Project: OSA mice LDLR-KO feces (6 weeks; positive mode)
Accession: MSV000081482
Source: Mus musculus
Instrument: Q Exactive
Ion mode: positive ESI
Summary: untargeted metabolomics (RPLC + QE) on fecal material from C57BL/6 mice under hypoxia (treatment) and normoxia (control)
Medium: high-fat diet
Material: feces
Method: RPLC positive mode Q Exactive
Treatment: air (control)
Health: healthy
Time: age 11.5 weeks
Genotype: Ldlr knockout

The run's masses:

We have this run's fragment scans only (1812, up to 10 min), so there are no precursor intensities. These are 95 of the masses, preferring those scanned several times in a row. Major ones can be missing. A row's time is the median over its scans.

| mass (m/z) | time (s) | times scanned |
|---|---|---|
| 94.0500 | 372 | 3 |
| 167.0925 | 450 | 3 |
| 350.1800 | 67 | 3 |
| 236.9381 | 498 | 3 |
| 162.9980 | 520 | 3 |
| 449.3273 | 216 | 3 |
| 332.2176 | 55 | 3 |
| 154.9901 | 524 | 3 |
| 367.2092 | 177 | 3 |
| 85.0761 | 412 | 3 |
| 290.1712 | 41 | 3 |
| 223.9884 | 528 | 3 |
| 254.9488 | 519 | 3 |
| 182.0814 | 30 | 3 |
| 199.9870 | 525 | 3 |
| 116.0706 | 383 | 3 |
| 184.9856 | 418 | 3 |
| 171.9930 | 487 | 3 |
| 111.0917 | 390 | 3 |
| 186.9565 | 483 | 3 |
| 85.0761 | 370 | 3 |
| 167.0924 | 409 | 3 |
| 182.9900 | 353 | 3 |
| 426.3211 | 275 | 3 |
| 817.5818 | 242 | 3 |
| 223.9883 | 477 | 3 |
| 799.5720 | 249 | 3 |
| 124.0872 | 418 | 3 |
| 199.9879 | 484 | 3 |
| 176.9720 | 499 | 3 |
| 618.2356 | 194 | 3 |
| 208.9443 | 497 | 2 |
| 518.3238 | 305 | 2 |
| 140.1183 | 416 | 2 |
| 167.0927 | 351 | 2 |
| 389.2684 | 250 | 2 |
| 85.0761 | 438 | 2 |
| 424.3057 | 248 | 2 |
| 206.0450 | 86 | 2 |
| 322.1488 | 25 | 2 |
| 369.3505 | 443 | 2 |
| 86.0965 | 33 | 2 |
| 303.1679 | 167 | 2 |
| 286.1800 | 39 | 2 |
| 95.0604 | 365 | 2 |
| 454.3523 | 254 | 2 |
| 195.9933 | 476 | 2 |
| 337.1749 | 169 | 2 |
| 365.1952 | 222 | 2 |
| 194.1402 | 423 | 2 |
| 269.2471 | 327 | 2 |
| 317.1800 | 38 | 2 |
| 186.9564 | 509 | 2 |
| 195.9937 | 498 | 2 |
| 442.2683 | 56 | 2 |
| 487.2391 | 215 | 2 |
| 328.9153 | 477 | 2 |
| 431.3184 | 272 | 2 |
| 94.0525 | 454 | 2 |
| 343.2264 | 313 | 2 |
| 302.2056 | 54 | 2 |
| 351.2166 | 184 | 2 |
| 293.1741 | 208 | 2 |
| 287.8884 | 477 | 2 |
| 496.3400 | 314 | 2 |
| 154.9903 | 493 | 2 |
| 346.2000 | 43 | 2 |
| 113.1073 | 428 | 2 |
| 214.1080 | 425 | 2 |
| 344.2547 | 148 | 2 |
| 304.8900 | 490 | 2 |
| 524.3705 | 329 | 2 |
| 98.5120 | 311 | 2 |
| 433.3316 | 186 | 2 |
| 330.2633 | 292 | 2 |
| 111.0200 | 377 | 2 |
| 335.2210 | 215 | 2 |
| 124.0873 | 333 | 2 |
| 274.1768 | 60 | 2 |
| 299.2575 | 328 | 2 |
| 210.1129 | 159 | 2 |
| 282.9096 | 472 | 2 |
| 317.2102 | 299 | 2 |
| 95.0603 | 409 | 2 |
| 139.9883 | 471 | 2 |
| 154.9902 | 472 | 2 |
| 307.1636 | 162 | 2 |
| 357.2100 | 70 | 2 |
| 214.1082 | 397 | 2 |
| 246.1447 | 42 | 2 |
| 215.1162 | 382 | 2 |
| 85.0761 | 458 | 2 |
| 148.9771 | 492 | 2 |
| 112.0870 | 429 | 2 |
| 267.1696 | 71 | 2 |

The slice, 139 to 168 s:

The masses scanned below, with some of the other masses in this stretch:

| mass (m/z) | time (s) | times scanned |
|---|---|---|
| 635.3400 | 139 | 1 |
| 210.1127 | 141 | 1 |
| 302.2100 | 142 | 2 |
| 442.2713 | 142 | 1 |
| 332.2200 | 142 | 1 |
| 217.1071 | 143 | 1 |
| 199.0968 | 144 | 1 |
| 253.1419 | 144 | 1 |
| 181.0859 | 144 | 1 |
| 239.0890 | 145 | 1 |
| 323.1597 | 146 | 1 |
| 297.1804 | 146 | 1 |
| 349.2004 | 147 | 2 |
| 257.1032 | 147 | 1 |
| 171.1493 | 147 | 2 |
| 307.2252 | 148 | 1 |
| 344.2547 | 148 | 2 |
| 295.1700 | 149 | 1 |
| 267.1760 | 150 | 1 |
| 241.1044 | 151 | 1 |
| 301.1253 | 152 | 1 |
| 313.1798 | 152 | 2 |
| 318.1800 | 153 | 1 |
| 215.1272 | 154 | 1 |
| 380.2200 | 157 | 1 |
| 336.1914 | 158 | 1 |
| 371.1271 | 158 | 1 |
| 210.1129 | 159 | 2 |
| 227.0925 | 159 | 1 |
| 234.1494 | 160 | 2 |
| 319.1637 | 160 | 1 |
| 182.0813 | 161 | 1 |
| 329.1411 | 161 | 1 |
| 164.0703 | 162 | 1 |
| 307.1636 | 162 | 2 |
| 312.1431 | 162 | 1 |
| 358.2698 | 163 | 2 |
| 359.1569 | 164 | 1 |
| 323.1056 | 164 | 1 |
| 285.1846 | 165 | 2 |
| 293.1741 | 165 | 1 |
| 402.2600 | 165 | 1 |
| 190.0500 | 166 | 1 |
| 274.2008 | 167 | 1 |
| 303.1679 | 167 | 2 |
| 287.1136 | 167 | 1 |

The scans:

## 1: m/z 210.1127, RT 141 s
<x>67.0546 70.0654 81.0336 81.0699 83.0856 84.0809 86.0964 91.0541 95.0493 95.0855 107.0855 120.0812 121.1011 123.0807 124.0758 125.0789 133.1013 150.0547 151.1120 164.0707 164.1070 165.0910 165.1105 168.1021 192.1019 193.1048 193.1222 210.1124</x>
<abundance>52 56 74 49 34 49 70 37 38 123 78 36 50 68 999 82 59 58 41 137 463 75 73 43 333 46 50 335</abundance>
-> Likely formula C11H15NO3 ([M+H]+, ion C11H16NO3+). Confidence 0.81.
Peak assignments:
210.1124 C11H16NO3+ precursor
192.1019 C11H14NO2+ loss of H2O
168.1021 C9H14NO2+ loss of C2H2O
165.0910 C10H13O2+ loss of CH3NO
164.1070 C10H14NO+ loss of CH2O2
164.0707 C9H10NO2+ loss of C2H6O
151.1120 C10H15O+ loss of CHNO2
150.0547 C8H8NO2+ loss of C3H8O
133.1013 C10H13+ loss of CH3NO3
124.0758 C7H10NO+ loss of C4H6O2
123.0807 C8H11O+ loss of C3H5NO2
121.1011 C9H13+ loss of C2H3NO3
107.0855 C8H11+
95.0855 C7H11+
86.0964 C5H12N+
84.0809 C5H10N+
81.0699 C6H9+
81.0336 C5H5O+
70.0654 C4H8N+
67.0546 C5H7+

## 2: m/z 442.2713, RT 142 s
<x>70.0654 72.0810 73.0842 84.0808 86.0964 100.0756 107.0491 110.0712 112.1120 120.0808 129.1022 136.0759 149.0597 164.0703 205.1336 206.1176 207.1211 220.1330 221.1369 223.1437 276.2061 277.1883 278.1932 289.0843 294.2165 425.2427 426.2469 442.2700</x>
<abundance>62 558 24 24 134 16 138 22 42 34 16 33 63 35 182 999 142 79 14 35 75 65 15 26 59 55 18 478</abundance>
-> Likely formula C25H35N3O4 ([M+H]+, ion C25H36N3O4+). Confidence 0.95. Likely class: Phenols.
Peak assignments:
442.2700 C25H36N3O4+ precursor
425.2427 C25H33N2O4+ loss of NH3
294.2165 C16H28N3O2+
276.2061 C16H26N3O+
220.1330 C13H18NO2+
206.1176 C12H16NO2+
205.1336 C12H17N2O+
149.0597 C9H9O2+
112.1120 C7H14N+
107.0491 C7H7O+
86.0964 C5H12N+
72.0810 C4H10N+
70.0654 C4H8N+
Ranked candidates for C25H35N3O4 [M+H]+:
NCCCCN(CCCNC(=O)CCc1ccc(O)cc1)C(=O)CCc1ccc(O)cc1 (in silico): 0.17
O=C(CCc1ccc(O)cc1)NCCCCNCCCNC(=O)CCc1ccc(O)cc1 (in silico): 0.03
not listed: 0.80

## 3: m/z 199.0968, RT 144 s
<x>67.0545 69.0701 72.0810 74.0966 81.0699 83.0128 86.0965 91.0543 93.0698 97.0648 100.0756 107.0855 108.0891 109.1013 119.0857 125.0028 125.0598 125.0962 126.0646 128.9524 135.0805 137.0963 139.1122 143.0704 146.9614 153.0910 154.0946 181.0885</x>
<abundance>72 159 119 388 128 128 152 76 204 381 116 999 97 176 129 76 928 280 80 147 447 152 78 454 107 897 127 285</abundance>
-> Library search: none. No confident formula. Neutral losses: CH2O2 to 153.0910, CH2O2 + H2O to 135.0805, C2H2O3 to 125.0962. Low-mass fragments fit 139.1122 C9H15O+, 119.0857 C9H11+, 109.1013 C8H13+, 107.0855 C8H11+, 93.0698 C7H9+, 91.0543 C7H7+, 83.0128 C4H3O2+, 81.0699 C6H9+, 69.0701 C5H9+, 67.0545 C5H7+.

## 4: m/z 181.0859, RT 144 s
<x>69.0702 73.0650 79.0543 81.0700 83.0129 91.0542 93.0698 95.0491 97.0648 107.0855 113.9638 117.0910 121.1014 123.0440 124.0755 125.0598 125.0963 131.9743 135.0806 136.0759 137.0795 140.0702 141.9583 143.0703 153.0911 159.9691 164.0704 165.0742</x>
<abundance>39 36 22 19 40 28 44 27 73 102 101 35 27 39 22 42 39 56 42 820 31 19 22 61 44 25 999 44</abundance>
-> Best ion formula, uncertain: C10H13O3+. Some main peaks are unassigned, so the spectrum may be mixed.

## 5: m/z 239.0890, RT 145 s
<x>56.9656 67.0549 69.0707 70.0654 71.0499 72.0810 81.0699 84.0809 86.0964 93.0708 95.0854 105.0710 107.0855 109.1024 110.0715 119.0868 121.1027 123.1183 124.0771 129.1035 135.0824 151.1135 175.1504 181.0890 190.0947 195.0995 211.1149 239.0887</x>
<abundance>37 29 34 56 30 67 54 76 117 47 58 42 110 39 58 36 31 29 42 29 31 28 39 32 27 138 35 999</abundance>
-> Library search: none. No confident formula. Neutral losses: CO2 to 195.0995. Low-mass fragments fit 107.0855 C8H11+, 95.0854 C7H11+, 93.0708 C7H9+, 86.0964 C5H12N+, 84.0809 C5H10N+, 81.0699 C6H9+, 72.0810 C4H10N+, 71.0499 C4H7O+, 70.0654 C4H8N+, 69.0707 C5H9+, 67.0549 C5H7+. Commonly read as 86.0964 (leucine or isoleucine immonium), 84.0809 (lysine or pipecolate immonium), 70.0654 (proline immonium), though other structures fit.

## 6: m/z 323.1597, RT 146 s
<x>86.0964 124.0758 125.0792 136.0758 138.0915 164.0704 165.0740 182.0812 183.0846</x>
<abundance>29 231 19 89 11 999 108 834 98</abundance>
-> Best ion formula, uncertain: C16H23N2O5+. Confidence 0.51.
Peak assignments:
182.0812 C9H12NO3+
164.0704 C9H10NO2+
136.0758 C8H10NO+
124.0758 C7H10NO+

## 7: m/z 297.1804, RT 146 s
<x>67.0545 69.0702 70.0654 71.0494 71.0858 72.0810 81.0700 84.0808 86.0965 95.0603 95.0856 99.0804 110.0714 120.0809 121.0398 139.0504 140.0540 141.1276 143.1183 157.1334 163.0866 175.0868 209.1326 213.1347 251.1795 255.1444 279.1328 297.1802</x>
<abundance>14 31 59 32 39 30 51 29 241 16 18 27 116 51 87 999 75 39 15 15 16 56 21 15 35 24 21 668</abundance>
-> Best ion formula, uncertain: C15H25N2O4+. A better scan would help confirm this. Confidence 0.76.
Peak assignments:
297.1802 C15H25N2O4+ precursor
139.0504 C6H7N2O2+
121.0398 C6H5N2O+
120.0809 C8H10N+
86.0965 C5H12N+
81.0700 C6H9+
70.0654 C4H8N+

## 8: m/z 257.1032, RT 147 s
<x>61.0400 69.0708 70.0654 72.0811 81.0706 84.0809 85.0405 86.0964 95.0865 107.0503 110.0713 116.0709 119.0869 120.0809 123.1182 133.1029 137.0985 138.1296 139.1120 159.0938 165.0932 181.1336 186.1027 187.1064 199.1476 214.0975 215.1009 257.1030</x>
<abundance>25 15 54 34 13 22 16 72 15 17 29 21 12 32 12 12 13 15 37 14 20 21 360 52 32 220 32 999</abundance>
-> [M+H]+ of C13H12N4O2, probably Lumiflavin, Cc1cc2nc3c(O)nc(=O)nc-3n(C)c2cc1C. Confidence 0.78. Likely class: Pteridines and derivatives.
Peak assignments:
257.1030 C13H13N4O2+ precursor
214.0975 C12H12N3O+ loss of HNCO
186.1027 C11H12N3+ loss of C2HNO2
120.0809 C8H10N+
110.0713 C5H8N3+
85.0405 C3H5N2O+
70.0654 C4H8N+
69.0708 C5H9+
Ranked candidates for C13H12N4O2 [M+H]+:
Lumiflavin, Cc1cc2nc3c(O)nc(=O)nc-3n(C)c2cc1C: 0.78
not listed: 0.22

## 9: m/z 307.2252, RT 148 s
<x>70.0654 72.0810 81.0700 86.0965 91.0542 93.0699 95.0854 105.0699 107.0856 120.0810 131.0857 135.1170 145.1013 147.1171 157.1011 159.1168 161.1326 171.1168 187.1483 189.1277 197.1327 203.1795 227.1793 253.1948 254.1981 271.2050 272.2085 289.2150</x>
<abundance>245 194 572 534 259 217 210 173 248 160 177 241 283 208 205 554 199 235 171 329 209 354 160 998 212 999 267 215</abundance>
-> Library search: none. No confident formula. Neutral losses: H2O to 289.2150, 2 H2O to 271.2050, 3 H2O to 253.1948. Low-mass fragments fit 161.1326 C12H17+, 159.1168 C12H15+, 147.1171 C11H15+, 145.1013 C11H13+, 135.1170 C10H15+, 131.0857 C10H11+, 107.0856 C8H11+, 105.0699 C8H9+, 95.0854 C7H11+, 93.0699 C7H9+, 91.0542 C7H7+, 86.0965 C5H12N+, 81.0700 C6H9+, 72.0810 C4H10N+, 70.0654 C4H8N+. Commonly read as 91.0542 (benzyl or tropylium), 86.0965 (leucine or isoleucine immonium), 70.0654 (proline immonium), though other structures fit.

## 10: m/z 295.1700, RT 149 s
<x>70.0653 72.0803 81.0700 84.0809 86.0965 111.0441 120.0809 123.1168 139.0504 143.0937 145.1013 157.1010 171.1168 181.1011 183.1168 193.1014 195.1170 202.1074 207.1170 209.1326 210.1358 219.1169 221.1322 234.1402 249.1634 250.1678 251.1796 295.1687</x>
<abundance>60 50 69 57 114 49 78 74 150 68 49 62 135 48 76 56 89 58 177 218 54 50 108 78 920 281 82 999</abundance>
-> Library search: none. No confident formula. Low-mass fragments fit 171.1168 C13H15+, 157.1010 C12H13+, 145.1013 C11H13+, 123.1168 C9H15+, 120.0809 C8H10N+, 86.0965 C5H12N+, 84.0809 C5H10N+, 81.0700 C6H9+, 72.0803 C4H10N+, 70.0653 C4H8N+.

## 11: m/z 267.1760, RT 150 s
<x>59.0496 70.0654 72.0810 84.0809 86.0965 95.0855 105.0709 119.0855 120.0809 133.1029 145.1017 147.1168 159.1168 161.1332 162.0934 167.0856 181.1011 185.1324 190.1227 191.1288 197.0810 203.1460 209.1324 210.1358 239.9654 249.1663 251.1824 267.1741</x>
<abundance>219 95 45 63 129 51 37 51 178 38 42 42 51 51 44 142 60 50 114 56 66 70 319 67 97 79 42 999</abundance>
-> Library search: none. No confident formula. Neutral losses: H2O to 249.1663. Low-mass fragments fit 161.1332 C12H17+, 159.1168 C12H15+, 147.1168 C11H15+, 145.1017 C11H13+, 119.0855 C9H11+, 105.0709 C8H9+, 95.0855 C7H11+, 59.0496 C3H7O+.

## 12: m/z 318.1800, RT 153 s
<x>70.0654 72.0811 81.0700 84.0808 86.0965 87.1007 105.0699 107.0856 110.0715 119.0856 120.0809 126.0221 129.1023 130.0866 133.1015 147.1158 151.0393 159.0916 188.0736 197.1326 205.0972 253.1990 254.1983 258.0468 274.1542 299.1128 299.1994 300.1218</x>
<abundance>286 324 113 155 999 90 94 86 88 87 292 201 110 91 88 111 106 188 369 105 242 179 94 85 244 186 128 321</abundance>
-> Best ion formula, uncertain: C17H24N3O3+. Confidence 0.70.
Peak assignments:
274.1542 C15H20N3O2+ loss of C2H4O
205.0972 C11H13N2O2+
197.1326 C15H17+
159.0916 C10H11N2+
151.0393 C8H7O3+
133.1015 C10H13+
130.0866 C6H12NO2+
129.1023 C6H13N2O+
120.0809 C8H10N+
119.0856 C9H11+
110.0715 C5H8N3+
107.0856 C8H11+
105.0699 C8H9+
86.0965 C5H12N+
84.0808 C5H10N+
81.0700 C6H9+
72.0811 C4H10N+
70.0654 C4H8N+

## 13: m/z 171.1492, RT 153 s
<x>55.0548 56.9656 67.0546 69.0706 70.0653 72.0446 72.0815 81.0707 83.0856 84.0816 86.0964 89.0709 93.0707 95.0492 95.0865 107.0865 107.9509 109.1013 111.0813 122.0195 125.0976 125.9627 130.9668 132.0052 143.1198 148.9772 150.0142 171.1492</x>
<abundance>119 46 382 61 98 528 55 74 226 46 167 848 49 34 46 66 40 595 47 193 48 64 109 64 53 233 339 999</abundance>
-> Likely formula C9H18N2O ([M+H]+, ion C9H19N2O+). Confidence 0.92.
Peak assignments:
171.1492 C9H19N2O+ precursor
111.0813 C7H11O+ loss of C2H8N2
109.1013 C8H13+ loss of CH6N2O
107.0865 C8H11+
95.0865 C7H11+ loss of C2H8N2O
93.0707 C7H9+
89.0709 C3H9N2O+ loss of C6H10
86.0964 C5H12N+ loss of C4H7NO
84.0816 C5H10N+ loss of C4H9NO
83.0856 C6H11+ loss of C3H8N2O
81.0707 C6H9+ loss of C3H10N2O
72.0815 C4H10N+ loss of C5H9NO
72.0446 C3H6NO+ loss of C6H13N
70.0653 C4H8N+
69.0706 C5H9+
67.0546 C5H7+
55.0548 C4H7+

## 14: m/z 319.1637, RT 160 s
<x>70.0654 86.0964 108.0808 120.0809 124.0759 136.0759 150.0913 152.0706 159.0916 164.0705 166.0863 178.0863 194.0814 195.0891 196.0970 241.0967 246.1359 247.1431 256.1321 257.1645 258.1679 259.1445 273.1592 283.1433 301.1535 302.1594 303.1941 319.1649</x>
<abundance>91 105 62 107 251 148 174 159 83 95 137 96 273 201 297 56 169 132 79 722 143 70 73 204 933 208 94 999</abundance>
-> Likely formula C17H22N2O4 ([M+H]+, ion C17H23N2O4+). Confidence 0.93.
Peak assignments:
319.1649 C17H23N2O4+ precursor
301.1535 C17H21N2O3+ loss of H2O
283.1433 C17H19N2O2+ loss of 2 H2O
273.1592 C16H21N2O2+ loss of CH2O2
259.1445 C15H19N2O2+ loss of C2H4O2
257.1645 C16H21N2O+ loss of CH2O3
256.1321 C16H18NO2+ loss of CH5NO2
247.1431 C14H19N2O2+ loss of C3H4O2
246.1359 C14H18N2O2+•
241.0967 C14H13N2O2+
196.0970 C10H14NO3+
195.0891 C10H13NO3+•
194.0814 C10H12NO3+
178.0863 C10H12NO2+
166.0863 C9H12NO2+
164.0705 C9H10NO2+
159.0916 C10H11N2+
152.0706 C8H10NO2+
150.0913 C9H12NO+
136.0759 C8H10NO+
124.0759 C7H10NO+
120.0809 C8H10N+
108.0808 C7H10N+
86.0964 C5H12N+
70.0654 C4H8N+

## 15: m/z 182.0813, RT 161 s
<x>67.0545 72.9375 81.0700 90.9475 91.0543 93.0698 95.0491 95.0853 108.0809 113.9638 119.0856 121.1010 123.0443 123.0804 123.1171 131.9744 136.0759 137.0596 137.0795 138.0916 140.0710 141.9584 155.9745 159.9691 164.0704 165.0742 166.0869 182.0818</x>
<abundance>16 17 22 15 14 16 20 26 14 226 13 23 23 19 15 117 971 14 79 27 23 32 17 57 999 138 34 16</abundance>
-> Likely formula C9H11NO3 ([M+H]+, ion C9H12NO3+). Confidence 0.90.
Peak assignments:
182.0818 C9H12NO3+ precursor
164.0704 C9H10NO2+ loss of H2O
136.0759 C8H10NO+ loss of CH2O2

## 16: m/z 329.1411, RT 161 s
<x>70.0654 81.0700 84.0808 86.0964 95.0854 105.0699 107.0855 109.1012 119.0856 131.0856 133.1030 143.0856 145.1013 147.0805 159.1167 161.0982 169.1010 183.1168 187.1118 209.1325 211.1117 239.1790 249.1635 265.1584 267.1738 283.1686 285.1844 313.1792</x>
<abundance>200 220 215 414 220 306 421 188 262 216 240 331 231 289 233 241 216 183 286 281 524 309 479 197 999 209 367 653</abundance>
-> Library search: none. No confident formula. Low-mass fragments fit 169.1010 C13H13+, 159.1167 C12H15+, 145.1013 C11H13+, 143.0856 C11H11+, 131.0856 C10H11+, 119.0856 C9H11+, 109.1012 C8H13+, 107.0855 C8H11+, 105.0699 C8H9+, 95.0854 C7H11+, 86.0964 C5H12N+, 84.0808 C5H10N+, 81.0700 C6H9+, 70.0654 C4H8N+. Commonly read as 86.0964 (leucine or isoleucine immonium), 84.0808 (lysine or pipecolate immonium), 70.0654 (proline immonium), though other structures fit.

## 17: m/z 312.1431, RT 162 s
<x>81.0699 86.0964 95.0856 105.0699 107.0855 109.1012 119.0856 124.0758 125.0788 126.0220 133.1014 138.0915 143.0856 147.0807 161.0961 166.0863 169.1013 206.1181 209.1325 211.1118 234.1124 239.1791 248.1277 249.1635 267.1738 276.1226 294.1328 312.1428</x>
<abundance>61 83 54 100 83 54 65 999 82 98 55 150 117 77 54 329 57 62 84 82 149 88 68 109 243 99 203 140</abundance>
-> The ion is C15H22NO6+. Confidence 1.00.
Peak assignments:
312.1428 C15H22NO6+ precursor
294.1328 C15H20NO5+ loss of H2O
276.1226 C15H18NO4+ loss of 2 H2O
248.1277 C14H18NO3+ loss of CH2O2 + H2O
234.1124 C13H16NO3+ loss of C2H6O3
206.1181 C12H16NO2+
169.1013 C13H13+
166.0863 C9H12NO2+
161.0961 C11H13O+
147.0807 C10H11O+
143.0856 C11H11+
138.0915 C8H12NO+
133.1014 C10H13+
124.0758 C7H10NO+
119.0856 C9H11+
109.1012 C8H13+
107.0855 C8H11+
105.0699 C8H9+
95.0856 C7H11+
86.0964 C5H12N+
81.0699 C6H9+
Ranked candidates for C15H21NO6 [M+H]+:
Domoic acid, CC(=CC=CC(C)C(=O)O)C1CNC(C(=O)O)C1CC(=O)O: 0.14
not listed: 0.86

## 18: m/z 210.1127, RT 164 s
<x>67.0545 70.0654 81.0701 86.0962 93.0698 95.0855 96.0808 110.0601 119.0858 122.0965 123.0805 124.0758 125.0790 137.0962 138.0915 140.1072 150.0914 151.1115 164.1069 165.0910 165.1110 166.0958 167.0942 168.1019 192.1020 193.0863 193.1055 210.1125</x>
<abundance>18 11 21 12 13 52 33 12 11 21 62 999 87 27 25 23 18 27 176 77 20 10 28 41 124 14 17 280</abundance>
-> The ion is C11H16NO3+. Confidence 1.00.
Peak assignments:
210.1125 C11H16NO3+ precursor
192.1020 C11H14NO2+ loss of H2O
168.1019 C9H14NO2+ loss of C2H2O
165.0910 C10H13O2+ loss of CH3NO
164.1069 C10H14NO+ loss of CH2O2
124.0758 C7H10NO+ loss of C4H6O2
123.0805 C8H11O+ loss of C3H5NO2
95.0855 C7H11+

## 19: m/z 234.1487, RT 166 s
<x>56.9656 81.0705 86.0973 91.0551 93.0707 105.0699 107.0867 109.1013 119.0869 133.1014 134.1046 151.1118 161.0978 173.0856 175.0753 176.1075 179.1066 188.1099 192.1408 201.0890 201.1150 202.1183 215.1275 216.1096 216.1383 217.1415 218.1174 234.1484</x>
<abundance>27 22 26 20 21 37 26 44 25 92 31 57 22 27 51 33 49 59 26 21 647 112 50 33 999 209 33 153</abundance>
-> The ion is C14H20NO2+. Confidence 0.92.
Peak assignments:
234.1484 C14H20NO2+ precursor
216.1383 C14H18NO+ loss of H2O
201.1150 C13H15NO+•
179.1066 C11H15O2+ loss of C3H5N
175.0753 C11H11O2+ loss of C3H9N
151.1118 C10H15O+ loss of C4H5NO
133.1014 C10H13+
109.1013 C8H13+

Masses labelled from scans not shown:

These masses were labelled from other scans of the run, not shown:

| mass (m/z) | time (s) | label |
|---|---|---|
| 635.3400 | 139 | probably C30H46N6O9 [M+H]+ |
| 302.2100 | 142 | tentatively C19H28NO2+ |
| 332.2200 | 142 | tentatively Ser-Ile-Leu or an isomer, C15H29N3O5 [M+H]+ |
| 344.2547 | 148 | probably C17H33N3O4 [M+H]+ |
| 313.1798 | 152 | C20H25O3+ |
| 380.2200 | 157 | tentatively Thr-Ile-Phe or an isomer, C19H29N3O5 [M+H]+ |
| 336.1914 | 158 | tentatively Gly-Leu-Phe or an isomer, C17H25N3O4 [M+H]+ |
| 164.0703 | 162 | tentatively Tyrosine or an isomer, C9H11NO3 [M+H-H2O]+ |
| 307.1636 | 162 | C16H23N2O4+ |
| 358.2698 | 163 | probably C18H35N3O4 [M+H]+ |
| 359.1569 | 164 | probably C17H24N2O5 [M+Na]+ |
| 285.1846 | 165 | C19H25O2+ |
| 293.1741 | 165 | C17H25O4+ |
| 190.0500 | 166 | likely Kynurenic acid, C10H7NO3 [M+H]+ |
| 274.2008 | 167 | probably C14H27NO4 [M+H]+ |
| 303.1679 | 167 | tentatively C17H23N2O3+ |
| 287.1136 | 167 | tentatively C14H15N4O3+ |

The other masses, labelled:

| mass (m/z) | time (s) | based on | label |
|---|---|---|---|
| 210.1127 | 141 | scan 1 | probably C11H15NO3 [M+H]+ |
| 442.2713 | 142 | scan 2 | probably C25H35N3O4 [M+H]+ |
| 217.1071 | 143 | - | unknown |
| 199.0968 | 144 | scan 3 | unknown |
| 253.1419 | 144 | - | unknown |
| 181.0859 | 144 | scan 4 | tentatively C10H13O3+ (the spectrum may be mixed) |
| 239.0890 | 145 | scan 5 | unknown |
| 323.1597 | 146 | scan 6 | tentatively C16H23N2O5+ |
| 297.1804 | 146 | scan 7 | tentatively C15H25N2O4+ |
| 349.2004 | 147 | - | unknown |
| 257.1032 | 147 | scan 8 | likely Lumiflavin, C13H12N4O2 [M+H]+ |
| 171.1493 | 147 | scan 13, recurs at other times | probably C9H18N2O [M+H]+ (perhaps background, or a peak's tail) |
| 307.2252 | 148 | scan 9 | unknown |
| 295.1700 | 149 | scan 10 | unknown |
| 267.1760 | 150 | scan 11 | unknown |
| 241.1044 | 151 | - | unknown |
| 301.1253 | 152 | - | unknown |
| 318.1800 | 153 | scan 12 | tentatively C17H24N3O3+ |
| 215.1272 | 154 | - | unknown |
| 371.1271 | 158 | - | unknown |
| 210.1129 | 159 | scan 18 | C11H16NO3+ |
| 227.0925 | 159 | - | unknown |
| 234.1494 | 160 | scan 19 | C14H20NO2+ |
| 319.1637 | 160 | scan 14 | probably C17H22N2O4 [M+H]+ |
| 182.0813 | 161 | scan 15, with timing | probably [M+H]+ of the molecule that gives 164.0703 (tentatively Tyrosine or an isomer) |
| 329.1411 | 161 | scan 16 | unknown |
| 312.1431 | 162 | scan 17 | C15H22NO6+ |
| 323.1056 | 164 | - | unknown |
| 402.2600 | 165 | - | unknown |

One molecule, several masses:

- At 162 s, 2 masses probably come from one molecule, tentatively Tyrosine or an isomer (C9H11NO3): 164.0703 [M+H-H2O]+ and 182.0813 [M+H]+.